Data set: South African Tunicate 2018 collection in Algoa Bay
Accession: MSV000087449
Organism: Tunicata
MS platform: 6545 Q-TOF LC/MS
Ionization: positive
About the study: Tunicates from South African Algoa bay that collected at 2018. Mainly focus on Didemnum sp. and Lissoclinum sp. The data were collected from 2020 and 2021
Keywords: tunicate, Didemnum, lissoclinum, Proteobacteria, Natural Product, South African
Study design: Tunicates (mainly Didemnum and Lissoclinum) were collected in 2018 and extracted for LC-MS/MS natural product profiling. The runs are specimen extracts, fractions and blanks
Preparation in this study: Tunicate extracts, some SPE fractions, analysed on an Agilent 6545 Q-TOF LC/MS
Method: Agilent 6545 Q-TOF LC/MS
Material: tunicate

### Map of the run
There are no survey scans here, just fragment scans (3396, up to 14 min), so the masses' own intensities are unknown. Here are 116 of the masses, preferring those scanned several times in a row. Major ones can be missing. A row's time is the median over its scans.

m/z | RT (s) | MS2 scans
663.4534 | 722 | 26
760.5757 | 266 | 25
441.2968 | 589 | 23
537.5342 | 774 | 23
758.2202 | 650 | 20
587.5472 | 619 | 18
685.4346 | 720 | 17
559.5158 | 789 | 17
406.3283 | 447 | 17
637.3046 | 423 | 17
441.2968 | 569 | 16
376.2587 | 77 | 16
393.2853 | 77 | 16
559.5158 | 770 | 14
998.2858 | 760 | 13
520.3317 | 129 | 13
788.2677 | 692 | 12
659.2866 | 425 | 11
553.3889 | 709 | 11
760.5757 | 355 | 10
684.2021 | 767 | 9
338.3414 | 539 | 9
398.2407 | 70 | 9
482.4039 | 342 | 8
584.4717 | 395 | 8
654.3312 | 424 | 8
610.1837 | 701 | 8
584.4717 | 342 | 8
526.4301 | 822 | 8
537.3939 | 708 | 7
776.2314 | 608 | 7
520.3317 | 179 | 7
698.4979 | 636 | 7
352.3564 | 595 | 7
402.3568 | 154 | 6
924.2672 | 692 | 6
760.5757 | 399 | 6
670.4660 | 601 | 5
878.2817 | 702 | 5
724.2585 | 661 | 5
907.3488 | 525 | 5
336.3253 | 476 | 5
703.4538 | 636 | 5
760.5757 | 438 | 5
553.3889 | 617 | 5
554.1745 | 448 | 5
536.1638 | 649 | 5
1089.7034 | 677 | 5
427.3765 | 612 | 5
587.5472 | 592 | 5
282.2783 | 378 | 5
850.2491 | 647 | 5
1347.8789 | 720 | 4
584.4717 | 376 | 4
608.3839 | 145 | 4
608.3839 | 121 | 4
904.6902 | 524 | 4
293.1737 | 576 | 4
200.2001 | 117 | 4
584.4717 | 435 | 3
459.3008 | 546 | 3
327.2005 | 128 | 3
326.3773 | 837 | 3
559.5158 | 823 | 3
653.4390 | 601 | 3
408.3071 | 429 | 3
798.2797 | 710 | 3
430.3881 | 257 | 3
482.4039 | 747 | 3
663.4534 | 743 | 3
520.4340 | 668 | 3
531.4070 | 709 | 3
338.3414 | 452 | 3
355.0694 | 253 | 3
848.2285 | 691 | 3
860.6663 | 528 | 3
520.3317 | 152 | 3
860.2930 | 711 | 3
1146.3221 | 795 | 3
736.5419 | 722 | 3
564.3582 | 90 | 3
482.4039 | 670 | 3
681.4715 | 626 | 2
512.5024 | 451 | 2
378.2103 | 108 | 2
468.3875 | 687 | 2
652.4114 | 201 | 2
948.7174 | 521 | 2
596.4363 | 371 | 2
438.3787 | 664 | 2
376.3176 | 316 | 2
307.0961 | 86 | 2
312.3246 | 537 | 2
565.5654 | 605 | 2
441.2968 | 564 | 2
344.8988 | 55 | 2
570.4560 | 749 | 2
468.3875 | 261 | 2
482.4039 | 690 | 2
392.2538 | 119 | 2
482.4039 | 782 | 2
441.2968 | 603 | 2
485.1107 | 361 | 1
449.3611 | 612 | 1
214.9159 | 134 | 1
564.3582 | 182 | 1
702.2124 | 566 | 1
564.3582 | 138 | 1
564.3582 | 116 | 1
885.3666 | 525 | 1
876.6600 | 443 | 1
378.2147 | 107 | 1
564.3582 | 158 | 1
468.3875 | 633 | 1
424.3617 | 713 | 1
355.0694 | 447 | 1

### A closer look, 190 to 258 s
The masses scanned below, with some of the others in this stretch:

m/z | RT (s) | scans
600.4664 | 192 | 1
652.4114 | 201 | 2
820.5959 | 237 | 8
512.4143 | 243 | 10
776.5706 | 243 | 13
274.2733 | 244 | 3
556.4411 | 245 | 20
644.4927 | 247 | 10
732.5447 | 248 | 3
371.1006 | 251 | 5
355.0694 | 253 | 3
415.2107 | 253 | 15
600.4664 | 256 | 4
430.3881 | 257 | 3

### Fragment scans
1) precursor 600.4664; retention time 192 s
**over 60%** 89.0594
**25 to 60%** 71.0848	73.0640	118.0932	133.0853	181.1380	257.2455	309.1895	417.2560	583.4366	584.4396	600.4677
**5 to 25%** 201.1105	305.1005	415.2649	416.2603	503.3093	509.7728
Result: Composition C30H66NO10+; not identified further. (p = 1.00).
Annotated peaks:
m/z 600.4677 C30H66NO10+ (precursor)
m/z 584.4396 C29H62NO10+ (loss of CH4)
m/z 309.1895 C14H29O7+
m/z 133.0853 C6H13O3+
m/z 89.0594 C4H9O2+
m/z 73.0640 C4H9O+
m/z 71.0848 C5H11+

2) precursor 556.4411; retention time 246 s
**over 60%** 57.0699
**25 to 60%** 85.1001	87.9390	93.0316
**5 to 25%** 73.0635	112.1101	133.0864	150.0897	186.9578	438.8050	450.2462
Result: C28H62NO9+; most likely C28H58O9 as [M+NH4]+. No structure assigned.

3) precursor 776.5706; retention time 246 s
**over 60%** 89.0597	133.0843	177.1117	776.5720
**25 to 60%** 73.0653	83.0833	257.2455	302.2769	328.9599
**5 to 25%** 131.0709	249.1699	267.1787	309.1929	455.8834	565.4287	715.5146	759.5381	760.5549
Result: Best ion formula, uncertain: C38H82NO14+. This scan alone may not settle the call.

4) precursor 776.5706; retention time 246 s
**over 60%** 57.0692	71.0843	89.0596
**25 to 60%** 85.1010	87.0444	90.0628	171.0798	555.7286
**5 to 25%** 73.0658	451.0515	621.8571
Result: Tentatively CCCCCCCCCCCCOCCOCCOCCOCCOCCOCCOCCOCCOCCOCCOCCOCCOCCO or a related isomer (C38H78O14, [M+NH4]+). This scan alone may not settle the call. (p = 0.61).
Annotated peaks:
m/z 171.0798 C12H11O+
m/z 89.0596 C4H9O2+
m/z 87.0444 C4H7O2+
m/z 85.1010 C6H13+
m/z 57.0692 C4H9+

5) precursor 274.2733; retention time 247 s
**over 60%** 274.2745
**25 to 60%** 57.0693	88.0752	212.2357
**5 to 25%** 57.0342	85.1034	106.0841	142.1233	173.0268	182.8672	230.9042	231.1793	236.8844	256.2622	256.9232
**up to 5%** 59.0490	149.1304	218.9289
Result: C16H36NO2+; most likely C16H35NO2 as [M+H]+. No structure assigned.

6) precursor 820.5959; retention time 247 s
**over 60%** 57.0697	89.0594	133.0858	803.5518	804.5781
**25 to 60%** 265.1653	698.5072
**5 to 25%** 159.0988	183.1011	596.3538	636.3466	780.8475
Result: Small ions: 89.0594 C4H9O2+, 57.0697 C4H9+.

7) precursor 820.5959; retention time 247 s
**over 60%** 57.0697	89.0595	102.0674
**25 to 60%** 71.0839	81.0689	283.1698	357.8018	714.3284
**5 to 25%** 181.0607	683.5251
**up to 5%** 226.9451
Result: Small ions: 89.0595 C4H9O2+, 57.0697 C4H9+.

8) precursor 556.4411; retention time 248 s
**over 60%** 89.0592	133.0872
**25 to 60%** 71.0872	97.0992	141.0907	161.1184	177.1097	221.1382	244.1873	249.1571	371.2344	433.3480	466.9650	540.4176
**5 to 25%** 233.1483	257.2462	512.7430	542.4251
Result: Composition C28H62NO9+; not identified further. Some main peaks are unassigned, so the spectrum may be mixed.

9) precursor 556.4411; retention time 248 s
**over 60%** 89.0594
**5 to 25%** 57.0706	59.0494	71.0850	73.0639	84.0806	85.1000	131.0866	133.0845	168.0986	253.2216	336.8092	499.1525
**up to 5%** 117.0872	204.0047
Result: Tentatively Octaethylene glycol monododecyl ether, CCCCCCCCCCCCOCCOCCOCCOCCOCCOCCOCCOCCO or a related isomer (C28H58O9, [M+NH4]+). (p = 0.52). Likely class: Organooxygen compounds.
Chance of each structure for C28H58O9 [M+NH4]+:
Octaethylene glycol monododecyl ether, CCCCCCCCCCCCOCCOCCOCCOCCOCCOCCOCCOCCO, p=0.41
none of these, p=0.59
Annotated peaks:
m/z 89.0594 C4H9O2+
m/z 73.0639 C4H9O+
m/z 71.0850 C5H11+
m/z 59.0494 C3H7O+
m/z 57.0706 C4H9+

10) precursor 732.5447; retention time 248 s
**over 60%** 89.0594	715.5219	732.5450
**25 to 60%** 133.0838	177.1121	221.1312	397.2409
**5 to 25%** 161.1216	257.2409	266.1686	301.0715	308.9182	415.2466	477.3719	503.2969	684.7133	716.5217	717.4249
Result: Best ion formula, uncertain: C36H78NO13+. (p = 0.66).
Chance of each structure for C36H74O13 [M+NH4]+:
CCCCCCCCCCCCOCCOCCOCCOCCOCCOCCOCCOCCOCCOCCOCCOCCO, p=0.44
none of these, p=0.56
Annotated peaks:
m/z 732.5450 C36H78NO13+ (precursor)
m/z 715.5219 C36H75O13+ (loss of NH3)
m/z 397.2409 C18H37O9+
m/z 221.1312 C17H17+
m/z 177.1121 C8H17O4+
m/z 89.0594 C4H9O2+

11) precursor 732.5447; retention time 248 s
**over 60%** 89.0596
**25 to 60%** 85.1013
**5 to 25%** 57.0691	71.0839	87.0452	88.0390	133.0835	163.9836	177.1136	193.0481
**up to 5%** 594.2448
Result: Tentatively CCCCCCCCCCCCOCCOCCOCCOCCOCCOCCOCCOCCOCCOCCOCCOCCO or a related isomer (C36H74O13, [M+NH4]+). (p = 0.52).
Chance of each structure for C36H74O13 [M+NH4]+:
CCCCCCCCCCCCOCCOCCOCCOCCOCCOCCOCCOCCOCCOCCOCCOCCO, p=0.33
none of these, p=0.67
Annotated peaks:
m/z 89.0596 C4H9O2+
m/z 85.1013 C6H13+
m/z 57.0691 C4H9+

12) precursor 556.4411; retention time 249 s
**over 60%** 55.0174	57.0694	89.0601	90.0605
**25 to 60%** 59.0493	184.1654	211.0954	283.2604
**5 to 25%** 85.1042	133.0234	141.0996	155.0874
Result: Tentatively Octaethylene glycol monododecyl ether, CCCCCCCCCCCCOCCOCCOCCOCCOCCOCCOCCOCCO or a related isomer (C28H58O9, [M+NH4]+). (p = 0.53).
Chance of each structure for C28H58O9 [M+NH4]+:
Octaethylene glycol monododecyl ether, CCCCCCCCCCCCOCCOCCOCCOCCOCCOCCOCCOCCO, p=0.39
CCCCCCOCCOCCOCCOCCOCCOCCOCCOCCOCCCCCC, p=0.04
CCCCCCCOCCOCCOCCOCCOCCOCCOCCOCCOCCCCC, p=0.03
none of these, p=0.54
Annotated peaks:
m/z 211.0954 C11H15O4+
m/z 89.0601 C4H9O2+
m/z 59.0493 C3H7O+
m/z 57.0694 C4H9+
m/z 55.0174 C3H3O+

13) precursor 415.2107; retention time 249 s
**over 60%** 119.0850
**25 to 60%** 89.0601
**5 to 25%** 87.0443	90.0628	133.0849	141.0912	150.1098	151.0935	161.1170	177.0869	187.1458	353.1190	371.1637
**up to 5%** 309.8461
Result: Best ion formula, uncertain: C24H31O6+. This scan alone may not settle the call. (p = 0.89).
Chance of each structure:
Schizandrin, COc1cc2c(c(OC)c1OC)-c1c(cc(OC)c(OC)c1OC)CC(C)(O)C(C)C2 as [M+H-H2O]+, p=0.09
CCc1ccc(C2OC3COC(c4ccc(CC)cc4)OC3C(C(O)CO)O2)cc1 as [M+H]+, p=0.04
Dimethyldibenzylidene sorbitol, Cc1ccc(C2OC3COC(c4ccc(C)c(C)c4)OC3C(C(O)CO)O2)cc1C as [M+H]+, p=0.03
none of these, p=0.84
Annotated peaks:
m/z 161.1170 C8H17O3+
m/z 141.0912 C8H13O2+
m/z 119.0850 C9H11+
m/z 87.0443 C4H7O2+

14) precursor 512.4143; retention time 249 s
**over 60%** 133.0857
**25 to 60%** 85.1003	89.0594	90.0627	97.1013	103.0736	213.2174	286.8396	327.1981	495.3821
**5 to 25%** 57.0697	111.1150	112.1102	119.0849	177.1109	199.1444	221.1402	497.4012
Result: C26H58NO8+; most likely C26H54O8 as [M+NH4]+. No structure assigned.

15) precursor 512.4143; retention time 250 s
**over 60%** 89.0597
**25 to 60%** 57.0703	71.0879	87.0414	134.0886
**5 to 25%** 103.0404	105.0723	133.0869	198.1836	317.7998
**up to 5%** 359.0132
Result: Best ion formula, uncertain: C26H58NO8+. This scan alone may not settle the call.

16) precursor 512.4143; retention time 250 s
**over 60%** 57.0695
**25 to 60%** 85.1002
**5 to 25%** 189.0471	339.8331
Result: C26H58NO8+; most likely C26H54O8 as [M+NH4]+. No structure assigned. This scan alone may not settle the call. (p = 0.76).
Chance of each structure for C26H54O8 [M+NH4]+:
Dodecylheptaglycol, CCCCCCCCCCCCOCCOCCOCCOCCOCCOCCOCCO, p=0.31
none of these, p=0.69
Annotated peaks:
m/z 85.1002 C6H13+
m/z 57.0695 C4H9+

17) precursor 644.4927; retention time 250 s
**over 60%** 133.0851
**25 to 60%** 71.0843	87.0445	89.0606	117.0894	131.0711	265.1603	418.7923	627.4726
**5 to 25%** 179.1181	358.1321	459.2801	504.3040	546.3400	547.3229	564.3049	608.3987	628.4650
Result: Best ion formula, uncertain: C32H70NO11+.

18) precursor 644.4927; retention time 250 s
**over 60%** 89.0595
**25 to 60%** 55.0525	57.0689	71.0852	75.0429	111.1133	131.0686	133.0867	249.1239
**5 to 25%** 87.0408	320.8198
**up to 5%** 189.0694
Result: [M+NH4]+ of C32H66O11; probably CCCCCCCCCCCCOCCOCCOCCOCCOCCOCCOCCOCCOCCOCCO or a near isomer. (p = 0.72).
Annotated peaks:
m/z 189.0694 C15H9+
m/z 133.0867 C6H13O3+
m/z 89.0595 C4H9O2+
m/z 71.0852 C5H11+
m/z 57.0689 C4H9+

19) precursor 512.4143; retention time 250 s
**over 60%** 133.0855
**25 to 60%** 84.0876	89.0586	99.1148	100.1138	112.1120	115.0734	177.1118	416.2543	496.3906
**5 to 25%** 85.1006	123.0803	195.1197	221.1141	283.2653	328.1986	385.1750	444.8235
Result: Best ion formula, uncertain: C26H58NO8+.

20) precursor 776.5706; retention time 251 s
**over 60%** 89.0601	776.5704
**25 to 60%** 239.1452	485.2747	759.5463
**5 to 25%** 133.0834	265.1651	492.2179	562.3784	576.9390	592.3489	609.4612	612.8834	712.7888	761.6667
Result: Best ion formula, uncertain: C38H82NO14+. This scan alone may not settle the call.

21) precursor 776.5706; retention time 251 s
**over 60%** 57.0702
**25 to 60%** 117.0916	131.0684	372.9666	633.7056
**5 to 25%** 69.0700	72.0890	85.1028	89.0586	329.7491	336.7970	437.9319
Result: Best ion formula, uncertain: C38H82NO14+. This scan alone may not settle the call.

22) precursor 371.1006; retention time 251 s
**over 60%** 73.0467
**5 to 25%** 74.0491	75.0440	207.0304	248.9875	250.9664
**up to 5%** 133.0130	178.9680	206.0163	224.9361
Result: Reads as siloxane background ion. (p = 0.95)

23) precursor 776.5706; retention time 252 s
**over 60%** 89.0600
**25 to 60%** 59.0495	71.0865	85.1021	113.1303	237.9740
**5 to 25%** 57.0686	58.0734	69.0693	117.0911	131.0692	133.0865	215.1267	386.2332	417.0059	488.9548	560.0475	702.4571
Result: Best ion formula, uncertain: C38H82NO14+. (p = 0.74).
Annotated peaks:
m/z 386.2332 C23H32NO4+
m/z 215.1267 C11H19O4+
m/z 133.0865 C6H13O3+
m/z 117.0911 C6H13O2+
m/z 89.0600 C4H9O2+
m/z 85.1021 C6H13+
m/z 71.0865 C5H11+
m/z 69.0693 C5H9+
m/z 59.0495 C3H7O+

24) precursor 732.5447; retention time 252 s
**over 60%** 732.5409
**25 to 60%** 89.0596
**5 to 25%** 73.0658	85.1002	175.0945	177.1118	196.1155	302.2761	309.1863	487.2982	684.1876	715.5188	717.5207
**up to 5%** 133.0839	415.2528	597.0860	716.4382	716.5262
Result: Mass differences fit NH3 to 715.5188. Small ions: 89.0596 C4H9O2+.

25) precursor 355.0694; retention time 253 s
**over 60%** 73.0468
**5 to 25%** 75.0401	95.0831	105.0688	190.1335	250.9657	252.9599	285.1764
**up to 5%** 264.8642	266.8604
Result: Reads as siloxane background ion. (p = 0.95)

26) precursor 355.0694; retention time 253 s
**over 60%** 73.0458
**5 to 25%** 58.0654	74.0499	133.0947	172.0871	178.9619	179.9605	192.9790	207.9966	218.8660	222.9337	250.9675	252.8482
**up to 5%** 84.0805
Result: Reads as siloxane background ion. (p = 0.95)

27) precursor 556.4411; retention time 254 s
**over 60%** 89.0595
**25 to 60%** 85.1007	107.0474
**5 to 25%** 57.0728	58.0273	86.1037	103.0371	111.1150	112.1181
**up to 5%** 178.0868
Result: Tentatively Octaethylene glycol monododecyl ether, CCCCCCCCCCCCOCCOCCOCCOCCOCCOCCOCCOCCO or a related isomer (C28H58O9, [M+NH4]+). (p = 0.53).
Chance of each structure for C28H58O9 [M+NH4]+:
Octaethylene glycol monododecyl ether, CCCCCCCCCCCCOCCOCCOCCOCCOCCOCCOCCOCCO, p=0.39
CCCCCCOCCOCCOCCOCCOCCOCCOCCOCCOCCCCCC, p=0.04
none of these, p=0.57
Annotated peaks:
m/z 178.0868 C10H12NO2+
m/z 89.0595 C4H9O2+
m/z 85.1007 C6H13+

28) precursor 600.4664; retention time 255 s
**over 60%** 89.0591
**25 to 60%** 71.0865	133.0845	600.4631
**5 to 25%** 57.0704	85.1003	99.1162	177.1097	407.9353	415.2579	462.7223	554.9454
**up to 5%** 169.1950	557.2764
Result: [M+NH4]+ of C30H62O10; probably Polidocanol, CCCCCCCCCCCCOCCOCCOCCOCCOCCOCCOCCOCCOCCO or a near isomer. (p = 0.83). Likely class: Organooxygen compounds. This scan alone may not settle the call.
Annotated peaks:
m/z 600.4631 C30H66NO10+ (precursor)
m/z 169.1950 C12H25+
m/z 99.1162 C7H15+
m/z 89.0591 C4H9O2+
m/z 85.1003 C6H13+
m/z 57.0704 C4H9+

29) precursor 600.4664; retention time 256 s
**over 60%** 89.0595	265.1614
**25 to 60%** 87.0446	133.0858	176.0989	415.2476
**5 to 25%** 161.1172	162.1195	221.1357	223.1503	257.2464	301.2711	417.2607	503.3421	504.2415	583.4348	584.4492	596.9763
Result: [M+NH4]+ of C30H62O10; probably Polidocanol, CCCCCCCCCCCCOCCOCCOCCOCCOCCOCCOCCOCCOCCO or a near isomer.

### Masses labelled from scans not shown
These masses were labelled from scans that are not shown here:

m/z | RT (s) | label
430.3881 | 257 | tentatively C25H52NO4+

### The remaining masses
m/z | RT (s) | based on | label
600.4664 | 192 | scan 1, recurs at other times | C30H66NO10+ (perhaps background, or a peak's tail)
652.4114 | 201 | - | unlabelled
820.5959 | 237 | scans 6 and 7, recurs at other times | unlabelled (perhaps background, or a peak's tail)
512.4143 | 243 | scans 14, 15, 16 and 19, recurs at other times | probably C26H54O8 [M+NH4]+ (perhaps background, or a peak's tail)
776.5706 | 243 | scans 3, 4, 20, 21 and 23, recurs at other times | tentatively CCCCCCCCCCCCOCCOCCOCCOCCOCCOCCOCCOCCOCCOCCOCCOCCOCCO or an isomer, C38H78O14 [M+NH4]+, usually a lab contaminant (perhaps background, or a peak's tail)
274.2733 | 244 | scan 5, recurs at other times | probably C16H35NO2 [M+H]+ (perhaps background, or a peak's tail)
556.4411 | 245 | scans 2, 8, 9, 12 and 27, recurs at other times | tentatively Octaethylene glycol monododecyl ether or an isomer, C28H58O9 [M+NH4]+, usually a lab contaminant (perhaps background, or a peak's tail)
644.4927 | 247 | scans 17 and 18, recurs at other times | likely CCCCCCCCCCCCOCCOCCOCCOCCOCCOCCOCCOCCOCCOCCO or an isomer, C32H66O11 [M+NH4]+, usually a lab contaminant (perhaps background, or a peak's tail)
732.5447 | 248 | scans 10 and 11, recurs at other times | tentatively CCCCCCCCCCCCOCCOCCOCCOCCOCCOCCOCCOCCOCCOCCOCCOCCO or an isomer, C36H74O13 [M+NH4]+, usually a lab contaminant (perhaps background, or a peak's tail)
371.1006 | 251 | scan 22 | probably a siloxane background ion
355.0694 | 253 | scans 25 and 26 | probably a siloxane background ion
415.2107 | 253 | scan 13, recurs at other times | tentatively C24H31O6+ (perhaps background, or a peak's tail)
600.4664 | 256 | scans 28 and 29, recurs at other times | likely Polidocanol or an isomer, C30H62O10 [M+NH4]+, usually a lab contaminant (perhaps background, or a peak's tail)